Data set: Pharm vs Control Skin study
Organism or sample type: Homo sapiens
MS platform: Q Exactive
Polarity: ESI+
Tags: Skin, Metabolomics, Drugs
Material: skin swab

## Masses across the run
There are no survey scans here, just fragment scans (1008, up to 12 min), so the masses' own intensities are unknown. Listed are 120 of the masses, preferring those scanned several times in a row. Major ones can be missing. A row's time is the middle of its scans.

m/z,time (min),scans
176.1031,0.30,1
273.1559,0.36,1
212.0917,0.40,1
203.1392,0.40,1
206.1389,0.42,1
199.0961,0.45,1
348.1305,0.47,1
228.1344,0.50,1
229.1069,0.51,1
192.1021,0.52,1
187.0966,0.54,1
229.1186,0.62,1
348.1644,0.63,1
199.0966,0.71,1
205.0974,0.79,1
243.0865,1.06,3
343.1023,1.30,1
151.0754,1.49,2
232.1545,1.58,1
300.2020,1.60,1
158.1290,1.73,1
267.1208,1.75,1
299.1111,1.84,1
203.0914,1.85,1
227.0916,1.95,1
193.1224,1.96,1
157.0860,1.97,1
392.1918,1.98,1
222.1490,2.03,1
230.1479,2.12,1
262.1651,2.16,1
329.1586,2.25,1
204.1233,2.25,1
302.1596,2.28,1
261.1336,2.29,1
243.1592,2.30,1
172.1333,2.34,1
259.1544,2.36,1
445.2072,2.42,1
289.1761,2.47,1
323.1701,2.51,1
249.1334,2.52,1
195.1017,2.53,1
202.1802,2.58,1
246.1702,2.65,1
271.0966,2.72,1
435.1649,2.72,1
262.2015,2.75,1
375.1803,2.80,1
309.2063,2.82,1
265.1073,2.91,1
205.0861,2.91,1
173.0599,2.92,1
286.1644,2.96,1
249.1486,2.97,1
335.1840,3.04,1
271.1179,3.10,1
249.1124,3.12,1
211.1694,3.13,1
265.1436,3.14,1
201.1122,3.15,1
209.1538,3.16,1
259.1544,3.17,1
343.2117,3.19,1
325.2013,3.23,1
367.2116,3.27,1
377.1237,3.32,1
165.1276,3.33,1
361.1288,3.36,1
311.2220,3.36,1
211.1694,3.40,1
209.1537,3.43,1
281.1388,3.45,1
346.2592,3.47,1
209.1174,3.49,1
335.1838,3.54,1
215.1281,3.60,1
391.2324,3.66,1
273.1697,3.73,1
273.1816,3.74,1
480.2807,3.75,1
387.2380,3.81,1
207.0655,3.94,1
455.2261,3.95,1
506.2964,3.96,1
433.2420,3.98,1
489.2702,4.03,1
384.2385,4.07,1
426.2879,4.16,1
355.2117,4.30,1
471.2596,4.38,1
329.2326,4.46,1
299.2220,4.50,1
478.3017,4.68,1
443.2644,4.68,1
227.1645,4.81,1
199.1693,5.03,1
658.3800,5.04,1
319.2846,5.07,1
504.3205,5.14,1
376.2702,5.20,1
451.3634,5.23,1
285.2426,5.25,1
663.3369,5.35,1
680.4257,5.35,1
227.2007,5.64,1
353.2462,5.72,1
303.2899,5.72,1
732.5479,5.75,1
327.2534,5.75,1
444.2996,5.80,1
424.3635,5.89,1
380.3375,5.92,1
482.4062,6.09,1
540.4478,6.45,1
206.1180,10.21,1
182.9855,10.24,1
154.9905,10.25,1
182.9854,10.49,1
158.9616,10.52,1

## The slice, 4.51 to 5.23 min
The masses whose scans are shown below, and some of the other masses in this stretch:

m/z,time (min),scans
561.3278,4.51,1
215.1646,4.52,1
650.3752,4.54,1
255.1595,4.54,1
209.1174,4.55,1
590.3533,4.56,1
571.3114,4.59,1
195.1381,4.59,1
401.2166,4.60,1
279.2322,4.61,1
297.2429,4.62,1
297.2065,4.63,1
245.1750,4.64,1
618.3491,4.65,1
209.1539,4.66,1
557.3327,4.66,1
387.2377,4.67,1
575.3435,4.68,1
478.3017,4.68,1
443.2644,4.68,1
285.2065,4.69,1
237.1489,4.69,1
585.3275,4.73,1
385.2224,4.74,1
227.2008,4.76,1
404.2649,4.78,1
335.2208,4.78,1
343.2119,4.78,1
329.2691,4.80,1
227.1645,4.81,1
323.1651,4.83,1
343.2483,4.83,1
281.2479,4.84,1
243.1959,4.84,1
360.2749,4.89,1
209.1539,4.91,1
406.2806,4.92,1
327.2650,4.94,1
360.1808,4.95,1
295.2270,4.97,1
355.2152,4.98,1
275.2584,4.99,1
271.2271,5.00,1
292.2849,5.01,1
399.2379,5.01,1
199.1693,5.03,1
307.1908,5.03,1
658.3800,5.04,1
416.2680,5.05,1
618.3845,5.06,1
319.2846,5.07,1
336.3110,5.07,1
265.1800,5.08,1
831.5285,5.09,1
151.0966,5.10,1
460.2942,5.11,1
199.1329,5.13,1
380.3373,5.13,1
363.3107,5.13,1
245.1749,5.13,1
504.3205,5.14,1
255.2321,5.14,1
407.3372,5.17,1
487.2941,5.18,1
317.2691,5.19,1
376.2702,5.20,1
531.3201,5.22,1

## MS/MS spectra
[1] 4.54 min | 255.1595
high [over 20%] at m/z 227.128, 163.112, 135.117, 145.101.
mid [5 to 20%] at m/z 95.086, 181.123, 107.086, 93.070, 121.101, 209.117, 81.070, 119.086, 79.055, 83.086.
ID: Assigned product ions: 227.128 C12H19O4+, 163.112 C11H15O+. C14H23O4+; most likely C14H22O4 as [M+H]+. No structure assigned. Estimated probability 0.99.

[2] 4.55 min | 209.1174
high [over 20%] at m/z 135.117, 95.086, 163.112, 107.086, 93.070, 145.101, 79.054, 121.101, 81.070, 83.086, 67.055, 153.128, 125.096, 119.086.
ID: Assigned ions: 163.112 C11H15O+, 135.117 C10H15+, 107.086 C8H11+, 95.086 C7H11+. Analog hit: Dihydroactinidiolide | CC1(C)CCCC2(C)OC(=O)C=C12 | [M+H]+ | delta +27.9949 | +CO. Likely C12H16O3, observed as [M+H]+. The formula is firmer than the structure.

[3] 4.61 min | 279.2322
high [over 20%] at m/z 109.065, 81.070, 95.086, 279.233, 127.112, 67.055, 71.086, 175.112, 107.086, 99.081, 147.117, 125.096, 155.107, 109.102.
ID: Assigned product ions: 109.065 C7H9O+, 95.086 C7H11+, 81.070 C6H9+. Composition C18H31O2+; not identified further. Estimated probability 1.00.

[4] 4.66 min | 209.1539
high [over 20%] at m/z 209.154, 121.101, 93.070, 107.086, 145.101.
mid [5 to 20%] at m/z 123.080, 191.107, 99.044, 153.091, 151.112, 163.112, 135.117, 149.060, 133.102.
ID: Fragments: 121.101 C9H13+, 93.070 C7H9+. Composition C13H21O2+; not identified further. Estimated probability 1.00.

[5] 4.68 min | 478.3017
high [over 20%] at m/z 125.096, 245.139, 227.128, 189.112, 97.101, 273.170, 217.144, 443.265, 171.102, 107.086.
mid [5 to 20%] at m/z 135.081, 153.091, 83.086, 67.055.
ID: Fragments: 273.170 C14H25O5+, 245.139 C12H21O5+, 227.128 C12H19O4+, 189.112 C9H17O4+, 125.096 C8H13O+, 97.101 C7H13+. C23H44NO9+; most likely C23H40O9 as [M+NH4]+. No structure assigned. Estimated probability 0.99.
Ranked candidates for C23H40O9 [M+NH4]+:
- CCOC(=O)CCCCCCCC(=O)OCC(O)COC(=O)CCCCCCCC(=O)O (in silico): 0.08
- CCOC(=O)CCCCCCCC(=O)OCC(CO)OC(=O)CCCCCCCC(=O)O (in silico): 0.06
- CCOC(=O)CCCCCCCC(=O)OC(CO)COC(=O)CCCCCCCC(=O)O (in silico): 0.03
- none of these: 0.83

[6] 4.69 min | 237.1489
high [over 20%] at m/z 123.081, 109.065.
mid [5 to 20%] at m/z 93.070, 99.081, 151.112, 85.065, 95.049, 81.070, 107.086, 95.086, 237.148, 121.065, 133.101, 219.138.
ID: Fragments: 151.112 C10H15O+, 109.065 C7H9O+, 99.081 C6H11O+, 95.049 C6H7O+, 93.070 C7H9+, 85.065 C5H9O+. Composition C14H21O3+; not identified further. Estimated probability 1.00.

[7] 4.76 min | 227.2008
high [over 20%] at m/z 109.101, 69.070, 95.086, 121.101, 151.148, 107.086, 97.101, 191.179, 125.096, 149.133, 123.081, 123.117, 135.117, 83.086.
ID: Peaks explained: 121.101 C9H13+, 109.101 C8H13+, 95.086 C7H11+, 69.070 C5H9+. C14H27O2+; most likely C14H26O2 as [M+H]+. No structure assigned. Estimated probability 0.92.

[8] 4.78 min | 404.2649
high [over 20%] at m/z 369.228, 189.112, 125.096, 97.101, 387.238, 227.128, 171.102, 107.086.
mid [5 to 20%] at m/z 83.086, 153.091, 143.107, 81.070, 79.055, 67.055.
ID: Assigned product ions: 369.228 C20H33O6+, 189.112 C9H17O4+, 125.096 C8H13O+. C20H38NO7+; most likely C20H34O7 as [M+NH4]+. No structure assigned. Estimated probability 0.94.

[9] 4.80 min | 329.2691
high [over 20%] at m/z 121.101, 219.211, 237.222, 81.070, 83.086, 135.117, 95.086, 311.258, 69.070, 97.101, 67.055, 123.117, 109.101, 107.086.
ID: Assigned ions: 237.222 C16H29O+, 219.211 C16H27+, 121.101 C9H13+, 81.070 C6H9+. C19H37O4+; most likely C19H36O4 as [M+H]+. No structure assigned. Estimated probability 0.96.

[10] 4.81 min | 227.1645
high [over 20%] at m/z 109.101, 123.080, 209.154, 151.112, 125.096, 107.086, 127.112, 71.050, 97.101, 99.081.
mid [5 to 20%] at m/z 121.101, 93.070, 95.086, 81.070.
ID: Assigned product ions: 209.154 C13H21O2+, 109.101 C8H13+. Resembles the [M+H]+ spectrum of 7-methylidene-10-oxo-4-propan-2-ylundec-5-enoic acid (C=C(C=CC(CCC(=O)O)C(C)C)CCC(C)=O, m/z 253.1798); the precursor differs by -C2H2. Likely C13H22O3, observed as [M+H]+. The link is tentative.

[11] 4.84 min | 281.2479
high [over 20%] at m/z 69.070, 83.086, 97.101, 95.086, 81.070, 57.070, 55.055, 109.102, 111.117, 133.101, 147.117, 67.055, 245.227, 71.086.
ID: Assigned ions: 83.086 C6H11+, 69.070 C5H9+. Composition C18H33O2+; not identified further. Estimated probability 1.00.

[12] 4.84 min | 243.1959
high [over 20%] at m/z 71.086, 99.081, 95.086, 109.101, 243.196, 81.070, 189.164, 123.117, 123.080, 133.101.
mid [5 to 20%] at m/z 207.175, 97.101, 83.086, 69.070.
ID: Fragment formulas: 189.164 C14H21+, 109.101 C8H13+, 99.081 C6H11O+, 95.086 C7H11+, 81.070 C6H9+, 71.086 C5H11+. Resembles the [M+H]+ spectrum of FA 18:2;O (m/z 297.2424); the precursor differs by -C4H6. Formula C14H26O3, [M+H]+. Treat the relationship as a lead only.

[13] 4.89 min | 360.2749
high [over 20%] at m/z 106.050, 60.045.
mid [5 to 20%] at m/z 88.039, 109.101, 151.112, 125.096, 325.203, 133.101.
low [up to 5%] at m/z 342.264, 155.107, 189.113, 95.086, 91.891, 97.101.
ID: Fragments: 106.050 C3H8NO3+, 88.039 C3H6NO2+, 60.045 C2H6NO+. C19H38NO5+; most likely C19H37NO5 as [M+H]+. No structure assigned. Estimated probability 0.99.
Ranked candidates for C19H37NO5 [M+H]+:
- O=C(CCCCCCCCCCCCCCCO)NC(CO)C(=O)O (in silico): 0.10
- 3-hydroxyhexadecanoyl serine, CCCCCCCCCCCCCC(O)CC(=O)NC(CO)C(=O)O (in silico): 0.04
- none of these: 0.86

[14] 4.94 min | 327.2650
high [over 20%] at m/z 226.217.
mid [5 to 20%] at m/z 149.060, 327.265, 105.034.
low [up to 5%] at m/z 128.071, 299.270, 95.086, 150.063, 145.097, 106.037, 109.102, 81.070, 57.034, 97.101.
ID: Peaks explained: 226.217 C14H28NO+, 149.060 C9H9O2+. C18H35N2O3+; most likely C18H34N2O3 as [M+H]+. No structure assigned. Estimated probability 0.75.

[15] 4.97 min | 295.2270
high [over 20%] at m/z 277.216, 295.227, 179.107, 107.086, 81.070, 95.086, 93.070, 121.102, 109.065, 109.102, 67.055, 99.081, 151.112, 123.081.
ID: Assigned product ions: 277.216 C18H29O2+, 179.107 C11H15O2+. Composition C18H31O3+; not identified further. Estimated probability 1.00.

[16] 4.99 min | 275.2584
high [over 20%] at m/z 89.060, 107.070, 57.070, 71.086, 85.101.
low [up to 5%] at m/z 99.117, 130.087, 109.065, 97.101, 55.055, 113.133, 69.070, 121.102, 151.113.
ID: Peaks explained: 107.070 C4H11O3+, 57.070 C4H9+. Composition C16H35O3+; not identified further. Estimated probability 1.00. Class: Organooxygen compounds.

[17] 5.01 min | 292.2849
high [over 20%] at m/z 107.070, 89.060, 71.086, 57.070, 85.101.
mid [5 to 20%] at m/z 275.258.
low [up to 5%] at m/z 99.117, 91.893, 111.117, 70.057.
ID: Assigned ions: 107.070 C4H11O3+, 71.086 C5H11+. Composition C16H38NO3+; not identified further. Estimated probability 0.99. Class: Organooxygen compounds.
Ranked candidates for C16H34O3 [M+NH4]+:
- 2-(2-dodecoxyethoxy)ethanol, CCCCCCCCCCCCOCCOCCO: 0.46
- 2-[2-(10-methylundecoxy)ethoxy]ethanol, CC(C)CCCCCCCCCOCCOCCO: 0.04
- 2-[2-(9-methylundecoxy)ethoxy]ethanol, CCC(C)CCCCCCCCOCCOCCO: 0.03
- none of these: 0.47

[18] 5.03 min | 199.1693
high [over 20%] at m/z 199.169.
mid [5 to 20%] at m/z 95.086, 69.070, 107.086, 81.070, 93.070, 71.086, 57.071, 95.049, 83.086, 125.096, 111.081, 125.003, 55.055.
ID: Peaks explained: 107.086 C8H11+, 95.086 C7H11+, 93.070 C7H9+, 81.070 C6H9+, 71.086 C5H11+, 69.070 C5H9+. C12H23O2+; most likely C12H22O2 as [M+H]+. No structure assigned. Estimated probability 0.91.

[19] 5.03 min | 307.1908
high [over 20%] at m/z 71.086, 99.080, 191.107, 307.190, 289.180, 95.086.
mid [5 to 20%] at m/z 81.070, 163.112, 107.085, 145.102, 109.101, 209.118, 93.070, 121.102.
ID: Assigned ions: 289.180 C18H25O3+, 191.107 C12H15O2+, 99.080 C6H11O+, 95.086 C7H11+, 81.070 C6H9+, 71.086 C5H11+. Composition C18H27O4+; not identified further. Estimated probability 1.00.

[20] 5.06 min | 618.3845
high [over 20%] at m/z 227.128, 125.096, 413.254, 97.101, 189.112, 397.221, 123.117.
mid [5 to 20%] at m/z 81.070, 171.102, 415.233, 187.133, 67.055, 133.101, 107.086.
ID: Fragment formulas: 227.128 C12H19O4+, 125.096 C8H13O+. Ion formula probably C31H56NO11+.

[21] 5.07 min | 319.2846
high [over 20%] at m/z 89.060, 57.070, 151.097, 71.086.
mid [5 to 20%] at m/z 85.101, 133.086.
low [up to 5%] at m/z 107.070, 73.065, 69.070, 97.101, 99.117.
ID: Assigned product ions: 151.097 C6H15O4+, 71.086 C5H11+, 57.070 C4H9+. C18H38O4, seen as [M+H]+. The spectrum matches Triethylene Glycol Monododecyl Ether, CCCCCCCCCCCCOCCOCCOCCO (MSI level 2). Chain, branch and double-bond positions are not determined.

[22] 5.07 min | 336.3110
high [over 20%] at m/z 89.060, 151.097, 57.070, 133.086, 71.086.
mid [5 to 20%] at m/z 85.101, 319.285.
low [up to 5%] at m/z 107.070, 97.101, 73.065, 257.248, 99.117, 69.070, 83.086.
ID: Elutes with scan 21, and the two masses fit one molecule, C18H38O4, as [M+H]+ there and [M+NH4]+ here. Triethylene Glycol Monododecyl Ether, CCCCCCCCCCCCOCCOCCOCCO or a close isomer (C18H38O4, [M+NH4]+). Estimated probability 0.93.
Ranked candidates for C18H38O4 [M+NH4]+:
- Triethylene Glycol Monododecyl Ether, CCCCCCCCCCCCOCCOCCOCCO: 0.35
- 2-[2-[2-(10-methylundecoxy)ethoxy]ethoxy]ethanol, CC(C)CCCCCCCCCOCCOCCOCCO: 0.06
- 2-[2-[2-(3-methylundecoxy)ethoxy]ethoxy]ethanol, CCCCCCCCC(C)CCOCCOCCOCCO: 0.05
- 2-[2-[2-(9-methylundecoxy)ethoxy]ethoxy]ethanol, CCC(C)CCCCCCCCOCCOCCOCCO: 0.04
- 2-[2-[2-(5-methylundecoxy)ethoxy]ethoxy]ethanol, CCCCCCC(C)CCCCOCCOCCOCCO: 0.03
- none of these: 0.47

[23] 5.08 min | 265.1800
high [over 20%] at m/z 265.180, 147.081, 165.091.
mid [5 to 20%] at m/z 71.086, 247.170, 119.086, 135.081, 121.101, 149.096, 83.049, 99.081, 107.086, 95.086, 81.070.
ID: Assigned ions: 165.091 C10H13O2+, 147.081 C10H11O+. Composition C16H25O3+; not identified further. Estimated probability 0.98.

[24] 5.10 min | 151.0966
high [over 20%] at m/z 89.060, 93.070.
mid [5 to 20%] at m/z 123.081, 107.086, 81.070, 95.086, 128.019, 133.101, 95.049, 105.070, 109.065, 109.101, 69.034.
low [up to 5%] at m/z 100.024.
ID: Fragments: 89.060 C4H9O2+, 69.034 C4H5O+. [M+H]+ of C6H14O4, probably Triethylene glycol, OCCOCCOCCO. Estimated probability 0.77.
Ranked candidates for C6H14O4 [M+H]+:
- Triethylene glycol, OCCOCCOCCO: 0.77
- none of these: 0.23

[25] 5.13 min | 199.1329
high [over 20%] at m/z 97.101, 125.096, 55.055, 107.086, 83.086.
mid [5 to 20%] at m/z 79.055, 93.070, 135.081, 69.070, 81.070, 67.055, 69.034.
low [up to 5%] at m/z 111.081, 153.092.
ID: Peaks explained: 125.096 C8H13O+, 97.101 C7H13+, 55.055 C4H7+. Composition C11H19O3+; not identified further. Estimated probability 1.00.
Ranked candidates for C11H20O4 [M+H-H2O]+:
- azelaic acid monoethyl ester, CCOC(=O)CCCCCCCC(=O)O: 0.28
- none of these: 0.72

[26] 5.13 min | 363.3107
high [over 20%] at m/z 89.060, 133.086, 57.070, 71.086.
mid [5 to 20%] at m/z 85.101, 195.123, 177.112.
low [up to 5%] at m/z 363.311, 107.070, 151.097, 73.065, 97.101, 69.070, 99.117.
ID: Fragment formulas: 71.086 C5H11+, 57.070 C4H9+. Level 2: 3,6,9,12-Tetraoxatetracosan-1-ol | C20H42O5 | [M+H]+ | C(C)CCCCCCCCCCOCCOCCOCCOCCO Branching and double-bond position are not determined by this spectrum.

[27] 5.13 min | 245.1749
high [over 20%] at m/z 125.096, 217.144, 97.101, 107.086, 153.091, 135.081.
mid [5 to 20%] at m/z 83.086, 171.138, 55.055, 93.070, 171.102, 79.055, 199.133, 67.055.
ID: Neutral losses: C2H4 (ethylene) to 217.144, C3H6O2 (methyl acetate or propionic acid) to 171.138. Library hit: Diethyl azelate; C13H24O4; [M+H]+; C(CCCCCC(=O)OCC)CC(=O)OCC.

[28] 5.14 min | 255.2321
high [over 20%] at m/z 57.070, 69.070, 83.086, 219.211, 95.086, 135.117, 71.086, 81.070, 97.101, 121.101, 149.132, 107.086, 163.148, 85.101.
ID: Peaks explained: 83.086 C6H11+, 69.070 C5H9+, 57.070 C4H9+. Composition C16H31O2+; not identified further. Estimated probability 1.00.

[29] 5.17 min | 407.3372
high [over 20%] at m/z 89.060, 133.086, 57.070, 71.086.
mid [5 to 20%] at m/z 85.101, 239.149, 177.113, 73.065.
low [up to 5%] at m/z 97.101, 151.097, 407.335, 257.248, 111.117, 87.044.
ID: Fragment formulas: 239.149 C10H23O6+, 85.101 C6H13+, 71.086 C5H11+, 57.070 C4H9+. Composition C22H47O6+; not identified further. Estimated probability 1.00.

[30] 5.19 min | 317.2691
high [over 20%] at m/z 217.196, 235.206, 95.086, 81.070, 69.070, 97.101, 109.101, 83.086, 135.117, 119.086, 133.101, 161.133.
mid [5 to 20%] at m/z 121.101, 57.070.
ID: Peaks explained: 235.206 C16H27O+, 217.196 C16H25+, 97.101 C7H13+, 95.086 C7H11+, 81.070 C6H9+, 69.070 C5H9+. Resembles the [M+CH3OH+H]+ spectrum of Acaranoic acid (CCCCCCCCCCC1CC(C(=O)O)C(C)C(=O)O1, m/z 331.2479); the precursor differs by +H2 -O. So [M+CH3OH+H]+ of C17H32O3. The link is tentative.

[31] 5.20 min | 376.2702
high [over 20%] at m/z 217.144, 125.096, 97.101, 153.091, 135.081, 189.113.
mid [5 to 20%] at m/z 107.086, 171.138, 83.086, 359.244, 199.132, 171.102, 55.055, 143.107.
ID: Assigned ions: 217.144 C11H21O4+, 153.091 C9H13O2+, 125.096 C8H13O+, 97.101 C7H13+. C19H38NO6+; most likely C19H34O6 as [M+NH4]+. No structure assigned. Estimated probability 0.97.
Ranked candidates for C19H34O6 [M+NH4]+:
- CCOC(=O)CCCCCCCC(=O)OCCCCCCCC(=O)O (in silico): 0.17
- CCOC(=O)CCCCCCCOC(=O)CCCCCCCC(=O)O (in silico): 0.03
- none of these: 0.80

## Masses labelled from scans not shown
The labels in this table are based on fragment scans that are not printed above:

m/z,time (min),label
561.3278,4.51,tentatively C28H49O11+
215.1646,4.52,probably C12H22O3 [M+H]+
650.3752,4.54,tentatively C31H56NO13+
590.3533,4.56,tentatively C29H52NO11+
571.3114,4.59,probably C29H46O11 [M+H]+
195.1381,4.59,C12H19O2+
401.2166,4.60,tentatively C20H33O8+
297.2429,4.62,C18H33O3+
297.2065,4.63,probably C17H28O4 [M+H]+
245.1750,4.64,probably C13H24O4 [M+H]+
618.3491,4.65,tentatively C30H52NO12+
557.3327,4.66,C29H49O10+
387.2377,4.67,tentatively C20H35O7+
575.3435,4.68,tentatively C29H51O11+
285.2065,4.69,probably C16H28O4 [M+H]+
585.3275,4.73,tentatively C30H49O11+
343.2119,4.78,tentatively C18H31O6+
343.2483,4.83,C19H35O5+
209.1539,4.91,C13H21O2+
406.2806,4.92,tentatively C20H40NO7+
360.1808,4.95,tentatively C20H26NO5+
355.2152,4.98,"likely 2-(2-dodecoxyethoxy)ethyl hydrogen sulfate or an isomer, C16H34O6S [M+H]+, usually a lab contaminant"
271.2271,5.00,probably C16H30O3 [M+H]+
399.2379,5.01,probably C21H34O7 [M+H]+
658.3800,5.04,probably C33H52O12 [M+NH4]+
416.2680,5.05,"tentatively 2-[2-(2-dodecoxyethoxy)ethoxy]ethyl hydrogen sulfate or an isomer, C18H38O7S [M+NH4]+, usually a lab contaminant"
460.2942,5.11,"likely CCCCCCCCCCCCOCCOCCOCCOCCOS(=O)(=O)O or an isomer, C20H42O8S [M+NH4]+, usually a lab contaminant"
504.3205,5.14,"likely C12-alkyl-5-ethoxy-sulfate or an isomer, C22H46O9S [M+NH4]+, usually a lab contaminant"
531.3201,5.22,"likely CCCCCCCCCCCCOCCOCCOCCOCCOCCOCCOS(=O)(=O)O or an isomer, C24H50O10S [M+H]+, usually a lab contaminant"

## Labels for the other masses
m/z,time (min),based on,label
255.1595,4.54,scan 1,probably C14H22O4 [M+H]+
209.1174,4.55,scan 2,probably C12H16O3 [M+H]+
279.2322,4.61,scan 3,C18H31O2+
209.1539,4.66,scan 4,C13H21O2+
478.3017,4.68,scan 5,probably C23H40O9 [M+NH4]+
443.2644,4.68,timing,probably [M+H-H2O]+ of the molecule that gives 478.3017 (C23H40O9)
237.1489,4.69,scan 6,C14H21O3+
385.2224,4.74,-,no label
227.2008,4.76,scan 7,probably C14H26O2 [M+H]+
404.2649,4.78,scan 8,probably C20H34O7 [M+NH4]+
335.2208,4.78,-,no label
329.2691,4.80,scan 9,probably C19H36O4 [M+H]+
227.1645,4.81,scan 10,probably C13H22O3 [M+H]+
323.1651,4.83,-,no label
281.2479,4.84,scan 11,C18H33O2+
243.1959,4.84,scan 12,probably C14H26O3 [M+H]+
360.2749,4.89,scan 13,probably C19H37NO5 [M+H]+
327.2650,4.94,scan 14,probably C18H34N2O3 [M+H]+
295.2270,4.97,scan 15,C18H31O3+
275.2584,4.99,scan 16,"C16H35O3+, in a PEG-type series, so probably a contaminant"
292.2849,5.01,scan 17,C16H38NO3+
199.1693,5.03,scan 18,probably C12H22O2 [M+H]+
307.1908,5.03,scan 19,C18H27O4+
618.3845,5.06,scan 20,tentatively C31H56NO11+
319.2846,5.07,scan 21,"putatively Triethylene Glycol Monododecyl Ether or an isomer, C18H38O4 [M+H]+, usually a lab contaminant"
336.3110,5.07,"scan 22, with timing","probably [M+NH4]+ of the molecule that gives 319.2846 (putatively Triethylene Glycol Monododecyl Ether or an isomer), usually a lab contaminant"
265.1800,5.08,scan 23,C16H25O3+
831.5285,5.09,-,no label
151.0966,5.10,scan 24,"likely Triethylene glycol, C6H14O4 [M+H]+, usually a lab contaminant"
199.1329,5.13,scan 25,C11H19O3+
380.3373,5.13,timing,"probably [M+NH4]+ of the molecule that gives 363.3107 (putatively 3,6,9,12-Tetraoxatetracosan-1-ol or an isomer), usually a lab contaminant"
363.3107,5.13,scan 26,"putatively 3,6,9,12-Tetraoxatetracosan-1-ol or an isomer, C20H42O5 [M+H]+, usually a lab contaminant"
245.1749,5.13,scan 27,"putatively Diethyl azelate, C13H24O4 [M+H]+, usually a lab contaminant"
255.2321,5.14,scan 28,C16H31O2+
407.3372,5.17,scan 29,"C22H47O6+, in a PEG-type series, so probably a contaminant"
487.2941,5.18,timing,"probably [M+H]+ of the molecule that gives 504.3205 (likely C12-alkyl-5-ethoxy-sulfate or an isomer), usually a lab contaminant"
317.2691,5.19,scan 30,probably C17H32O3 [M+CH3OH+H]+
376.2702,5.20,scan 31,probably C19H34O6 [M+NH4]+

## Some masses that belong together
- At 4.68 min, 2 masses probably come from one molecule, C23H40O9: 478.3017 [M+NH4]+ and 443.2644 [M+H-H2O]+.
- At 5.07 min, 2 masses probably come from one molecule, putatively Triethylene Glycol Monododecyl Ether or an isomer (C18H38O4), usually a lab contaminant: 319.2846 [M+H]+ and 336.3110 [M+NH4]+.
- At 5.13 min, 2 masses probably come from one molecule, putatively 3,6,9,12-Tetraoxatetracosan-1-ol or an isomer (C20H42O5), usually a lab contaminant: 363.3107 [M+H]+ and 380.3373 [M+NH4]+.
- At 5.14 min, 2 masses probably come from one molecule, likely C12-alkyl-5-ethoxy-sulfate or an isomer (C22H46O9S), usually a lab contaminant: 504.3205 [M+NH4]+ and 487.2941 [M+H]+.